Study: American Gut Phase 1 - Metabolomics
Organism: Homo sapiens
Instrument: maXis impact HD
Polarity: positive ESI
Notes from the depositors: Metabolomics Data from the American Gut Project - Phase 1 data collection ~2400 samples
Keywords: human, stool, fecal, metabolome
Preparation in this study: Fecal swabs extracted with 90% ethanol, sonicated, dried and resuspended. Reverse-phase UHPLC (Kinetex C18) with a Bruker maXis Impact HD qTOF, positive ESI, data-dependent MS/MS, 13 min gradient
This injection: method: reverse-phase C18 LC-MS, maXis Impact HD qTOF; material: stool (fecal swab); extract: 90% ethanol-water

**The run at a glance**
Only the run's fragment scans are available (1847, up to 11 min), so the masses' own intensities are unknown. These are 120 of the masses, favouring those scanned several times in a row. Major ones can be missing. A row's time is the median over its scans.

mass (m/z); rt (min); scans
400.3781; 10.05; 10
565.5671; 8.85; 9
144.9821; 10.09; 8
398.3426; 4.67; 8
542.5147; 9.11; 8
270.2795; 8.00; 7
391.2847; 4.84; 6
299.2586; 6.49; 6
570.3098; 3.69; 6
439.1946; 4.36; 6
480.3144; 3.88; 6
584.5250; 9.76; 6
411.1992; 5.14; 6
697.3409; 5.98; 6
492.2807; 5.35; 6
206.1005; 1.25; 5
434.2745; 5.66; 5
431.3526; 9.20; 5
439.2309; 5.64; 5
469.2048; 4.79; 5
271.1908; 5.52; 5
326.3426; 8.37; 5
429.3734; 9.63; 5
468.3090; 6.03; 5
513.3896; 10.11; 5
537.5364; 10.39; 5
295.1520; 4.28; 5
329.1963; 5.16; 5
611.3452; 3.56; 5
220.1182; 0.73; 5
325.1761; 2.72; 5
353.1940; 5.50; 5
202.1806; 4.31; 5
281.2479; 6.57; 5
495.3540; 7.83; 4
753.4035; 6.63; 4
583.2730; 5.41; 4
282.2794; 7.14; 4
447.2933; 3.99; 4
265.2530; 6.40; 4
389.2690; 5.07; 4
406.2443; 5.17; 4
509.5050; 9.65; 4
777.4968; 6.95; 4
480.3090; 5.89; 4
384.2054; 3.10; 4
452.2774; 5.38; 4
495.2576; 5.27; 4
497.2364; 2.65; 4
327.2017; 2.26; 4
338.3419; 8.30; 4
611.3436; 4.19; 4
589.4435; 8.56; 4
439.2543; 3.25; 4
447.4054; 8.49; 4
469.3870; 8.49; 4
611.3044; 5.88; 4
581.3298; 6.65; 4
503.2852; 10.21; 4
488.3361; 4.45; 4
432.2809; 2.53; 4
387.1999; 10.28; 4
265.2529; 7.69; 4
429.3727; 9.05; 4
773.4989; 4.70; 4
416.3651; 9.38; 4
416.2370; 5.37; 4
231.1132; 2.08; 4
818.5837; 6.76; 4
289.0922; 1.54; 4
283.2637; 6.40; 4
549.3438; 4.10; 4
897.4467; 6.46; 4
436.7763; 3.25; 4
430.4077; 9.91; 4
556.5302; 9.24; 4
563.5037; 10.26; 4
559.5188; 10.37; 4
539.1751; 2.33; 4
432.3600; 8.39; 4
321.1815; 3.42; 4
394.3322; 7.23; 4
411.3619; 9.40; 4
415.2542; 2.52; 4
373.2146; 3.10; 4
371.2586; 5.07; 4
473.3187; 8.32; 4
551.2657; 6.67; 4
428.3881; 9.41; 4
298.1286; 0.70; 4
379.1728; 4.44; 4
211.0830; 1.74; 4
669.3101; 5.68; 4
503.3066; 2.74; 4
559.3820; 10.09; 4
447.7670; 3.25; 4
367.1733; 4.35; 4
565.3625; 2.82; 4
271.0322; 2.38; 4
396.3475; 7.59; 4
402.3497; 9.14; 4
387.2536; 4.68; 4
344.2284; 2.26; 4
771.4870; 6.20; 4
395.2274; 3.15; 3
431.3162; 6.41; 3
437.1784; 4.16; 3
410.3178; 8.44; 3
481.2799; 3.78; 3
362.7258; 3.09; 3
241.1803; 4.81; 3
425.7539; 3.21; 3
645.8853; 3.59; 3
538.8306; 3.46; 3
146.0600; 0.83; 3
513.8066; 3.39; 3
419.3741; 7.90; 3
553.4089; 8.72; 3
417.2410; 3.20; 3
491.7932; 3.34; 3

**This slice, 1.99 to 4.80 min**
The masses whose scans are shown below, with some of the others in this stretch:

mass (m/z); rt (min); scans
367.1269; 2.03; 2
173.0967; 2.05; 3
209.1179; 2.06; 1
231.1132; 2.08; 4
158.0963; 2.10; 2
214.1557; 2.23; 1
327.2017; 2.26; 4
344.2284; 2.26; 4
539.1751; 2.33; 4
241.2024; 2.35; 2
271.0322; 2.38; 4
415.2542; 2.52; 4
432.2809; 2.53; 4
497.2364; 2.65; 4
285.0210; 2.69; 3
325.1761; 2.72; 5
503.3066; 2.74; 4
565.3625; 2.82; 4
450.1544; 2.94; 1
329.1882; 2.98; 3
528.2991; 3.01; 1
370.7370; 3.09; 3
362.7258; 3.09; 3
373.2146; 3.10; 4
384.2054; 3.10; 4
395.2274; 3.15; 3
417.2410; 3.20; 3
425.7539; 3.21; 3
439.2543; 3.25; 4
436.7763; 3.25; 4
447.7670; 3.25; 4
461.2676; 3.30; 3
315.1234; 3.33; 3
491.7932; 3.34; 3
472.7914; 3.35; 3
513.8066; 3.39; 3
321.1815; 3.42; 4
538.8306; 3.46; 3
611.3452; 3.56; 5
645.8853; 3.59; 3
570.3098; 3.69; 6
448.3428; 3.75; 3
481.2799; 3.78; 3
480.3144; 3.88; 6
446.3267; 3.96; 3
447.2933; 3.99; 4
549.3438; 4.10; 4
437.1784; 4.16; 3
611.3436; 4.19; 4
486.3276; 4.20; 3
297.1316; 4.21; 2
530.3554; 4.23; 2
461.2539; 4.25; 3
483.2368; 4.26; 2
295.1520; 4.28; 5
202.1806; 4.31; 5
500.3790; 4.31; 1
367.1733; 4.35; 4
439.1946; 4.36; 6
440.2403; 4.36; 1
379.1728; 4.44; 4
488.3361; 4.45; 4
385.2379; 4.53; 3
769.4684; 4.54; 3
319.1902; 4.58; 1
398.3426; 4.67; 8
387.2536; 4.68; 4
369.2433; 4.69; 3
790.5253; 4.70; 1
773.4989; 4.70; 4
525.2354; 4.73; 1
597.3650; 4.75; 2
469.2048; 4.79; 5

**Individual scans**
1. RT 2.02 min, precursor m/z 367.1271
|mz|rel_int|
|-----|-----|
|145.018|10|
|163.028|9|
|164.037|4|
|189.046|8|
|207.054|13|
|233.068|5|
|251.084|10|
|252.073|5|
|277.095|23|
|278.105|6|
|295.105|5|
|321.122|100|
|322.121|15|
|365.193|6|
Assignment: Ion C18H18F3N2O3+, likely [M+H]+ of C18H17F3N2O3; structure open. This scan alone may not settle the call.
Possible structures for C18H17F3N2O3 [M+H]+ (probability):
- Ridogrel, O=C(O)CCCCON=C(c1cccnc1)c1cccc(C(F)(F)F)c1 (25%)
- not listed (75%)
Peaks:
- 321.122 C17H16F3N2O+ loss of CH2O2
- 277.095 C15H12F3N2+ loss of C3H6O3
- 251.084 C12H12FN2O3+ loss of C6H6F2

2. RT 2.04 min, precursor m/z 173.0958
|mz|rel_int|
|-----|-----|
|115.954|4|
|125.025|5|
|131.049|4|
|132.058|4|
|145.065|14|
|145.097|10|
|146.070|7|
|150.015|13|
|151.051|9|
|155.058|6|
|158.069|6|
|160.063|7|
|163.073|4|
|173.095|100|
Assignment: Best ion formula, uncertain: C12H13O+. The call may need more than this one scan.

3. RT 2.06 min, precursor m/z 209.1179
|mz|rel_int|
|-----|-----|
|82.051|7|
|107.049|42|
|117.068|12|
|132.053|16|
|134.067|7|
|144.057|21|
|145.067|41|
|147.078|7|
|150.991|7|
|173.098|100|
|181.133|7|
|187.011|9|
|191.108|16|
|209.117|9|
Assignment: Best ion formula, uncertain: C12H17O3+. The call may need more than this one scan.

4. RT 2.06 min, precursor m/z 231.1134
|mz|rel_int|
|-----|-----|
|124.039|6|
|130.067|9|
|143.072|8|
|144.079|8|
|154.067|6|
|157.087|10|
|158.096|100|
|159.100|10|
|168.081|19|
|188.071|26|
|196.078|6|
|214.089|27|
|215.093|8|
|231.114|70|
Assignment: [M+H]+ of C13H14N2O2, probably Tetrahydroharman-3-carboxylic acid, CC1NC(C(=O)O)Cc2c1[nH]c1ccccc21. Likely class: Harmala alkaloids. This scan alone may not settle the call.
Possible structures for C13H14N2O2 [M+H]+ (probability):
- Tetrahydroharman-3-carboxylic acid, CC1NC(C(=O)O)Cc2c1[nH]c1ccccc21 (77%)
- not listed (23%)
Peaks:
- 231.114 C13H15N2O2+ precursor
- 188.071 C11H10NO2+ loss of C2H5N
- 168.081 C12H10N+ loss of CH5NO2
- 158.096 C11H12N+ loss of C2H3NO2
- 124.039 C6H6NO2+ loss of C7H9N

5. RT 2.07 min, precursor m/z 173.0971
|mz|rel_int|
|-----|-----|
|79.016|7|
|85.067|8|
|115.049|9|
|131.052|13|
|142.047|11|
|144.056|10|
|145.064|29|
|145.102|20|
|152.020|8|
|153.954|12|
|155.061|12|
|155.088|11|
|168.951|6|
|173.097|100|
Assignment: Precursor loses CO to 145.102.

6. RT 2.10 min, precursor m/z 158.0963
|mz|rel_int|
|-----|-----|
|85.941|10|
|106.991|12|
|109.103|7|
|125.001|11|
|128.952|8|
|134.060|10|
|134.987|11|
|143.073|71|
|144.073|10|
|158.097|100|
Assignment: Ion formula C11H12N+; adduct and structure open. May be an in-source fragment.
Peaks:
- 158.097 C11H12N+ precursor
- 143.073 C10H9N+•

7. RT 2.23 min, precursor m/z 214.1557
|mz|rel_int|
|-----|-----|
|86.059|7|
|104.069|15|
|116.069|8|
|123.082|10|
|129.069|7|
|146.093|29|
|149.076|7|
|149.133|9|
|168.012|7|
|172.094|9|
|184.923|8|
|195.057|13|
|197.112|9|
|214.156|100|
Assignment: Best ion formula, uncertain: C10H20N3O2+. The call may need more than this one scan.

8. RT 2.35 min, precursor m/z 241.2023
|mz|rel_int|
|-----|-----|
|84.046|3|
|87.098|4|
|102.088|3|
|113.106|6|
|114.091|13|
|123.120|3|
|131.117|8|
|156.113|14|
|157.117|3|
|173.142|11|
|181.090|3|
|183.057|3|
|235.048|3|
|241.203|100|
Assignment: Best ion formula, uncertain: C12H25N4O+.

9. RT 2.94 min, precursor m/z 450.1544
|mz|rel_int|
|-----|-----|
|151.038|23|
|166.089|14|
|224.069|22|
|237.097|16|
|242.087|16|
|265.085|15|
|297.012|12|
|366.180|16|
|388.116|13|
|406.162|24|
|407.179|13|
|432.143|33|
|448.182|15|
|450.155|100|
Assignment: Precursor loses H2O to 432.143.

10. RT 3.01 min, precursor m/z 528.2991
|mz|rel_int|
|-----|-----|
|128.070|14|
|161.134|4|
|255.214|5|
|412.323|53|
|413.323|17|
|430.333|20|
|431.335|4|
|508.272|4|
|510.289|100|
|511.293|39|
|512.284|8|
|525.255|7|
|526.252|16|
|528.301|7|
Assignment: Ion C27H46NO7S+, likely [M+H]+ of C27H45NO7S; structure open. Likely class: Steroids and steroid derivatives.
Peaks:
- 528.301 C27H46NO7S+ precursor
- 510.289 C27H44NO6S+ loss of H2O
- 430.333 C27H44NO3+ loss of H2O4S
- 255.214 C16H31S+
- 161.134 C12H17+
- 128.070 C6H10NO2+

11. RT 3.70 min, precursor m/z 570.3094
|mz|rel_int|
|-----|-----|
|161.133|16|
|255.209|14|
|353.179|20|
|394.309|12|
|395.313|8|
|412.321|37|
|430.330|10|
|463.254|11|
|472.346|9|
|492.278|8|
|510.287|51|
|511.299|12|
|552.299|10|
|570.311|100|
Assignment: Ion C29H48NO8S+, likely [M+H]+ of C29H47NO8S; structure open. Likely class: Steroids and steroid derivatives.
Peaks:
- 570.311 C29H48NO8S+ precursor
- 552.299 C29H46NO7S+ loss of H2O
- 510.287 C27H44NO6S+ loss of C2H4O2
- 492.278 C27H42NO5S+ loss of C2H6O3
- 412.321 C27H42NO2+ loss of C2H6O6S
- 394.309 C24H42O4+•
- 353.179 C19H29O4S+
- 161.133 C12H17+

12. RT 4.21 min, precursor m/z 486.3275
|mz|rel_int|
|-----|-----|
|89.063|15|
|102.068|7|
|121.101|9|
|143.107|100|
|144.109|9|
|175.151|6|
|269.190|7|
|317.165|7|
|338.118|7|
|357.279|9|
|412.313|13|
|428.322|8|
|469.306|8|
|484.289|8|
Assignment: Best ion formula, uncertain: C22H48NO10+. Another ion of the same compound would help confirm this.
Peaks:
- 143.107 C8H15O2+
- 121.101 C9H13+

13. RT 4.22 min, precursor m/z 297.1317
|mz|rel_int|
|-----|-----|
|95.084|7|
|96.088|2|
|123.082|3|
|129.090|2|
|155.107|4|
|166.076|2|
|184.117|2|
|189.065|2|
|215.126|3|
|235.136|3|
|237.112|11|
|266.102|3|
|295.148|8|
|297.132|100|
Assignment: Ion formula C13H22NaO6+; adduct and structure open. This scan alone may not settle the call.

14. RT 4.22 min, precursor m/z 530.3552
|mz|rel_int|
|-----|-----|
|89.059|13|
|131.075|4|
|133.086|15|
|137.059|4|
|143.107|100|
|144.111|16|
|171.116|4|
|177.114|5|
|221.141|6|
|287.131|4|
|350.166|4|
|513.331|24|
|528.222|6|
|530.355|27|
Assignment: Ion C24H52NO11+, likely [M+NH4]+ of C24H48O11; structure open. This scan alone may not settle the call.
Possible structures for C24H48O11 [M+NH4]+ (probability):
- CCCCCC(=O)OCCOCCOCCOCCOCCOCCOCCOCCOCCO (35%)
- CCC(C)CC(=O)OCCOCCOCCOCCOCCOCCOCCOCCOCCO (in silico) (5%)
- not listed (60%)
Peaks:
- 530.355 C24H52NO11+ precursor
- 171.116 C13H15+
- 143.107 C8H15O2+
- 137.059 C8H9O2+
- 133.086 C6H13O3+

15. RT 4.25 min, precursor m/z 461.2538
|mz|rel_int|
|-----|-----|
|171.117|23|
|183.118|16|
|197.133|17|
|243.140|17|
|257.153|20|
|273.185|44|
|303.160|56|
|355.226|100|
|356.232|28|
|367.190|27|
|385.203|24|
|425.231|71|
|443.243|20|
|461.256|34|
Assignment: Ion C26H37O7+, likely [M+H]+ of C26H36O7; structure open.
Peaks:
- 461.256 C26H37O7+ precursor
- 443.243 C26H35O6+ loss of H2O
- 385.203 C23H29O5+ loss of C3H8O2
- 367.190 C23H27O4+
- 355.226 C23H31O3+ loss of C3H6O4
- 303.160 C18H23O4+ loss of C8H14O3
- 273.185 C18H25O2+ loss of C8H12O5
- 257.153 C17H21O2+
- 197.133 C15H17+
- 171.117 C13H15+

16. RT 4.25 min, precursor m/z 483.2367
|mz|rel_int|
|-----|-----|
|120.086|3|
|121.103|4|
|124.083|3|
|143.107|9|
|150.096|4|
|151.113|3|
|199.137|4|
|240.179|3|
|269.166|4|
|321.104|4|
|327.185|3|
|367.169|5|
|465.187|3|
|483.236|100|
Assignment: Elutes with scan 15, and the two masses fit one molecule, C26H36O7, as [M+H]+ there and [M+Na]+ here. The ion is then C26H36NaO7+.

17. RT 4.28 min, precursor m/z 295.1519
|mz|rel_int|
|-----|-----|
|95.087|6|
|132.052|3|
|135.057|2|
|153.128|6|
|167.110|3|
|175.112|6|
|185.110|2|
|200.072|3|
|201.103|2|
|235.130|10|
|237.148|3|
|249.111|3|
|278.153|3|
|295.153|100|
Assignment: Best ion formula, uncertain: C14H24NaO5+.

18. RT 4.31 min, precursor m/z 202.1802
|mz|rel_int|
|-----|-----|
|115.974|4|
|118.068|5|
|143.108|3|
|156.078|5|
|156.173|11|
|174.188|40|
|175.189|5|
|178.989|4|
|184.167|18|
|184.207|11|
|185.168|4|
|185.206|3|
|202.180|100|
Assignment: Best ion formula, uncertain: C11H24NO2+.

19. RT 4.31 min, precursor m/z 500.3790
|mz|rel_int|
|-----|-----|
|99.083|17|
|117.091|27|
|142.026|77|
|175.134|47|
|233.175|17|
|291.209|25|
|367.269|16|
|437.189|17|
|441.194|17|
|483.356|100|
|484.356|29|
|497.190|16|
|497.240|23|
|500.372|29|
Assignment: Best ion formula, uncertain: C24H54NO9+. This scan alone may not settle the call.

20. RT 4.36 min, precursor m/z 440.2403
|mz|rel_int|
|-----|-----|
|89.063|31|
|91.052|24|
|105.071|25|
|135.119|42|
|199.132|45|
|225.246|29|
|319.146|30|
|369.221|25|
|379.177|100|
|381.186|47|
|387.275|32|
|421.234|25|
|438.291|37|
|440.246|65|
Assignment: Best ion formula, uncertain: C19H39NO8P+. This scan alone may not settle the call.

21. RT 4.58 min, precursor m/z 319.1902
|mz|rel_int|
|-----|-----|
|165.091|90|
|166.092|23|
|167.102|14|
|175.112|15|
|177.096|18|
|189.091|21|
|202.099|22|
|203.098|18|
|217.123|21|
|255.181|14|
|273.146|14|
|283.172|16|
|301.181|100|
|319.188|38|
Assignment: Ion formula C19H27O4+; adduct and structure open.
Peaks:
- 319.188 C19H27O4+ precursor
- 301.181 C19H25O3+ loss of H2O
- 217.123 C14H17O2+ loss of C5H10O2
- 202.099 C13H14O2+•
- 189.091 C12H13O2+ loss of C7H14O2
- 175.112 C12H15O+ loss of C7H12O3
- 165.091 C10H13O2+ loss of C9H14O2

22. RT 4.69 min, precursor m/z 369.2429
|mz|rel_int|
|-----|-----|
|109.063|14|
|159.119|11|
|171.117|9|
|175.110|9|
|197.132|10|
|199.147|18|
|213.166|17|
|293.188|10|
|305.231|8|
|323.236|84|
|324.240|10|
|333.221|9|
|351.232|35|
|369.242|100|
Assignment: Ion formula C24H33O3+; adduct and structure open. This scan alone may not settle the call.

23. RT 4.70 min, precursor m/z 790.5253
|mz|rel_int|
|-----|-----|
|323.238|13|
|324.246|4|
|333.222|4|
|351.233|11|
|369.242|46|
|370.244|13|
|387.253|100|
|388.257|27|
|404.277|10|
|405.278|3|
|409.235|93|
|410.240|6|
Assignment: Ion formula C48H72NO8+; adduct and structure open. Another ion of the same compound would help confirm this.
Peaks:
- 387.253 C24H35O4+
- 369.242 C24H33O3+
- 351.233 C24H31O2+
- 323.238 C23H31O+

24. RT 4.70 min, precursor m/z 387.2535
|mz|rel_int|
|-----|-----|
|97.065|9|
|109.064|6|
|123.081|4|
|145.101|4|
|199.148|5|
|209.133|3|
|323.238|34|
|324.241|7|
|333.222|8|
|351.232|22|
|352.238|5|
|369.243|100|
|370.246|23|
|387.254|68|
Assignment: Tentatively 3,12-Dioxochol-4-en-24-oic Acid, CC(CCC(=O)O)C1CCC2C3CCC4=CC(=O)CCC4(C)C3CC(=O)C12C or a related isomer (C24H34O4, [M+H]+). Likely class: Steroids and steroid derivatives.
Possible structures for C24H34O4 [M+H]+ (probability):
- 3,12-Dioxochol-4-en-24-oic Acid, CC(CCC(=O)O)C1CCC2C3CCC4=CC(=O)CCC4(C)C3CC(=O)C12C (40%)
- CC12CCC(=O)C=C1CCC1C2CCC2(C)C1C1CCC1C2(O)CCC(=O)O (3%)
- not listed (57%)
Peaks:
- 387.254 C24H35O4+ precursor
- 369.243 C24H33O3+ loss of H2O
- 351.232 C24H31O2+ loss of 2 H2O
- 333.222 C24H29O+ loss of 3 H2O
- 323.238 C23H31O+ loss of CH2O2 + H2O
- 199.148 C15H19+ loss of C9H16O4
- 145.101 C11H13+
- 109.064 C7H9O+
- 97.065 C6H9O+

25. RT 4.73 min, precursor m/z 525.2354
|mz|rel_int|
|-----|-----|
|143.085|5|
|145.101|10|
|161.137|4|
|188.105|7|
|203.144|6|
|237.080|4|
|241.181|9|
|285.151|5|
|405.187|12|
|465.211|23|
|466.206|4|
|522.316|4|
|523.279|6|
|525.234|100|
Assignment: Best ion formula, uncertain: C26H37O11+. This scan alone may not settle the call.

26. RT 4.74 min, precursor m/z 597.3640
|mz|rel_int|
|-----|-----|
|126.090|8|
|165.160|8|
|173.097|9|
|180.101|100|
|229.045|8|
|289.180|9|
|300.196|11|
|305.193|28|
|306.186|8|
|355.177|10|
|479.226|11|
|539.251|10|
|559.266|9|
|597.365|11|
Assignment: Tentatively Stercobilinogen, CCC1C(=O)NC(Cc2[nH]c(Cc3[nH]c(CC4NC(=O)C(C)C4CC)c(C)c3CCC(=O)O)c(CCC(=O)O)c2C)C1C (C33H48N4O6, [M+H]+). This scan alone may not settle the call.
Possible structures for C33H48N4O6 [M+H]+ (probability):
- Stercobilinogen, CCC1C(=O)NC(Cc2[nH]c(Cc3[nH]c(CC4NC(=O)C(C)C4CC)c(C)c3CCC(=O)O)c(CCC(=O)O)c2C)C1C (66%)
- not listed (34%)
Peaks:
- 597.365 C33H49N4O6+ precursor
- 355.177 C19H23N4O3+
- 306.186 C21H24NO+
- 300.196 C19H26NO2+
- 289.180 C18H25O3+
- 180.101 C10H14NO2+
- 173.097 C12H13O+

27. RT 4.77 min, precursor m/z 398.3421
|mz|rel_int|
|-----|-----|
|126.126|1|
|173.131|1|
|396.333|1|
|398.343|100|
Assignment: Ion formula C27H44NO+; adduct and structure open.

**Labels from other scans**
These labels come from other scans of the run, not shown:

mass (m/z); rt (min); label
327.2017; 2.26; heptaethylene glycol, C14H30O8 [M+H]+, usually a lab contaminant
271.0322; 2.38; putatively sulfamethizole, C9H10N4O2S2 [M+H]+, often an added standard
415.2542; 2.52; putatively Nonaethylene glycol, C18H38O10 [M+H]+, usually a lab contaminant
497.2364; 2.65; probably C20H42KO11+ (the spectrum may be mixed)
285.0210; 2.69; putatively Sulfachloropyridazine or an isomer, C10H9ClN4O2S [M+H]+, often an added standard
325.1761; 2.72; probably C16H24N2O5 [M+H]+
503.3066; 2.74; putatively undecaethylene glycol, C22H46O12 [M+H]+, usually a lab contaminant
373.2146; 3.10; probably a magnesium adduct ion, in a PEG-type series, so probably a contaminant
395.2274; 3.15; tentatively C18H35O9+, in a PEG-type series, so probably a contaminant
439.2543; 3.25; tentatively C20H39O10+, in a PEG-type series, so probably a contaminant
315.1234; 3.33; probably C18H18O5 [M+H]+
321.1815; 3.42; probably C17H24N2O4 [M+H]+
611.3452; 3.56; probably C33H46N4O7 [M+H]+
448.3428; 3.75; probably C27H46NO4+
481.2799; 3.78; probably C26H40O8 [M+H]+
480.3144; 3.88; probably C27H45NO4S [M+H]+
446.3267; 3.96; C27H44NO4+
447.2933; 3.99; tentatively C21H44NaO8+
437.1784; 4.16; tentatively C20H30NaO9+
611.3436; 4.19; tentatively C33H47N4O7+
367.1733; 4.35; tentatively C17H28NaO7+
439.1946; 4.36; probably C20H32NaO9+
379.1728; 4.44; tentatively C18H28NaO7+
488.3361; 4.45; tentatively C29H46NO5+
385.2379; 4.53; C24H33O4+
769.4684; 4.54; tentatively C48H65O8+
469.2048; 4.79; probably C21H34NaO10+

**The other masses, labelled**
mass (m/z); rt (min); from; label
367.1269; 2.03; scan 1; probably C18H17F3N2O3 [M+H]+
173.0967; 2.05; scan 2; tentatively C12H13O+
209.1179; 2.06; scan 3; tentatively C12H17O3+
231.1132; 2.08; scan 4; likely Tetrahydroharman-3-carboxylic acid, C13H14N2O2 [M+H]+
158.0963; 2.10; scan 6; C11H12N+
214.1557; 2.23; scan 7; tentatively C10H20N3O2+
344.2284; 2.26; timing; probably [M+NH4]+ of the molecule that gives 327.2017 (heptaethylene glycol), usually a lab contaminant
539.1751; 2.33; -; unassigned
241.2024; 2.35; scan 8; tentatively C12H25N4O+
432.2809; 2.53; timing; probably [M+NH4]+ of the molecule that gives 415.2542 (putatively Nonaethylene glycol), usually a lab contaminant
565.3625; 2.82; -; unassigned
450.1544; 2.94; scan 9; unassigned
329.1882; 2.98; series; likely a PEG-type polymer or detergent, in a series 44.026 Da apart in neutral mass
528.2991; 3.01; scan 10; probably C27H45NO7S [M+H]+
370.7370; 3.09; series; likely a PEG-type polymer or detergent, in a series 44.026 Da apart in neutral mass
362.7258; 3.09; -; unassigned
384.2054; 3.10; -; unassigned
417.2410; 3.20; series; likely a PEG-type polymer or detergent, in a series 44.026 Da apart in neutral mass
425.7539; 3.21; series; likely a PEG-type polymer or detergent, in a series 44.026 Da apart in neutral mass
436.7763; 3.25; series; likely a PEG-type polymer or detergent, in a series 44.026 Da apart in neutral mass
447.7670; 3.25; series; likely a PEG-type polymer or detergent, in a series 44.026 Da apart in neutral mass
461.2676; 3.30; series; likely a PEG-type polymer or detergent, in a series 44.026 Da apart in neutral mass
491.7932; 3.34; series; likely a PEG-type polymer or detergent, in a series 44.026 Da apart in neutral mass
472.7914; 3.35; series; likely a PEG-type polymer or detergent, in a series 44.026 Da apart in neutral mass
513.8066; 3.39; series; likely a PEG-type polymer or detergent, in a series 44.026 Da apart in neutral mass
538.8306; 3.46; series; likely a PEG-type polymer or detergent, in a series 44.026 Da apart in neutral mass
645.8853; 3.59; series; likely a PEG-type polymer or detergent, in a series 44.026 Da apart in neutral mass
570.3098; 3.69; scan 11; probably C29H47NO8S [M+H]+
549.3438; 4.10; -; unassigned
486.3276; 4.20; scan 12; tentatively C22H48NO10+, in a PEG-type series, so probably a contaminant
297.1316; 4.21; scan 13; probably C13H22NaO6+
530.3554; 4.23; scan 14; probably C24H48O11 [M+NH4]+, in a PEG-type series, so probably a contaminant
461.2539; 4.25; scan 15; probably C26H36O7 [M+H]+
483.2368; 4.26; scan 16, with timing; probably [M+Na]+ of the molecule that gives 461.2539 (C26H36O7)
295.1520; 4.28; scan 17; tentatively C14H24NaO5+
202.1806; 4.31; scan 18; tentatively C11H24NO2+
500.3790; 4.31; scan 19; tentatively C24H54NO9+
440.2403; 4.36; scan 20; tentatively C19H39NO8P+
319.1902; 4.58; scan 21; C19H27O4+
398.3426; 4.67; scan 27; probably C27H44NO+
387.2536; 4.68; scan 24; tentatively 3,12-Dioxochol-4-en-24-oic Acid or an isomer, C24H34O4 [M+H]+
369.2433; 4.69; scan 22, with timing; probably [M+H-H2O]+ of the molecule that gives 387.2536 (tentatively 3,12-Dioxochol-4-en-24-oic Acid or an isomer)
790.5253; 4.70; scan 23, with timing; probably [2M+NH4]+ of the molecule that gives 387.2536 (tentatively 3,12-Dioxochol-4-en-24-oic Acid or an isomer)
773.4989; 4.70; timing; probably [2M+H]+ of the molecule that gives 387.2536 (tentatively 3,12-Dioxochol-4-en-24-oic Acid or an isomer)
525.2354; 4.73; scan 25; tentatively C26H37O11+
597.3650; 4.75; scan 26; tentatively Stercobilinogen, C33H48N4O6 [M+H]+

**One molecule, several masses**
- At 2.26 min, 2 masses probably come from one molecule, heptaethylene glycol (C14H30O8), usually a lab contaminant: 327.2017 [M+H]+ and 344.2284 [M+NH4]+.
- At 2.52 min, 2 masses probably come from one molecule, putatively Nonaethylene glycol (C18H38O10), usually a lab contaminant: 415.2542 [M+H]+ and 432.2809 [M+NH4]+.
- At 4.25 min, 2 masses probably come from one molecule, C26H36O7: 461.2539 [M+H]+ and 483.2368 [M+Na]+.
- At 4.68 min, 4 masses probably come from one molecule, tentatively 3,12-Dioxochol-4-en-24-oic Acid or an isomer (C24H34O4): 387.2536 [M+H]+, 369.2433 [M+H-H2O]+, 773.4989 [2M+H]+ and 790.5253 [2M+NH4]+.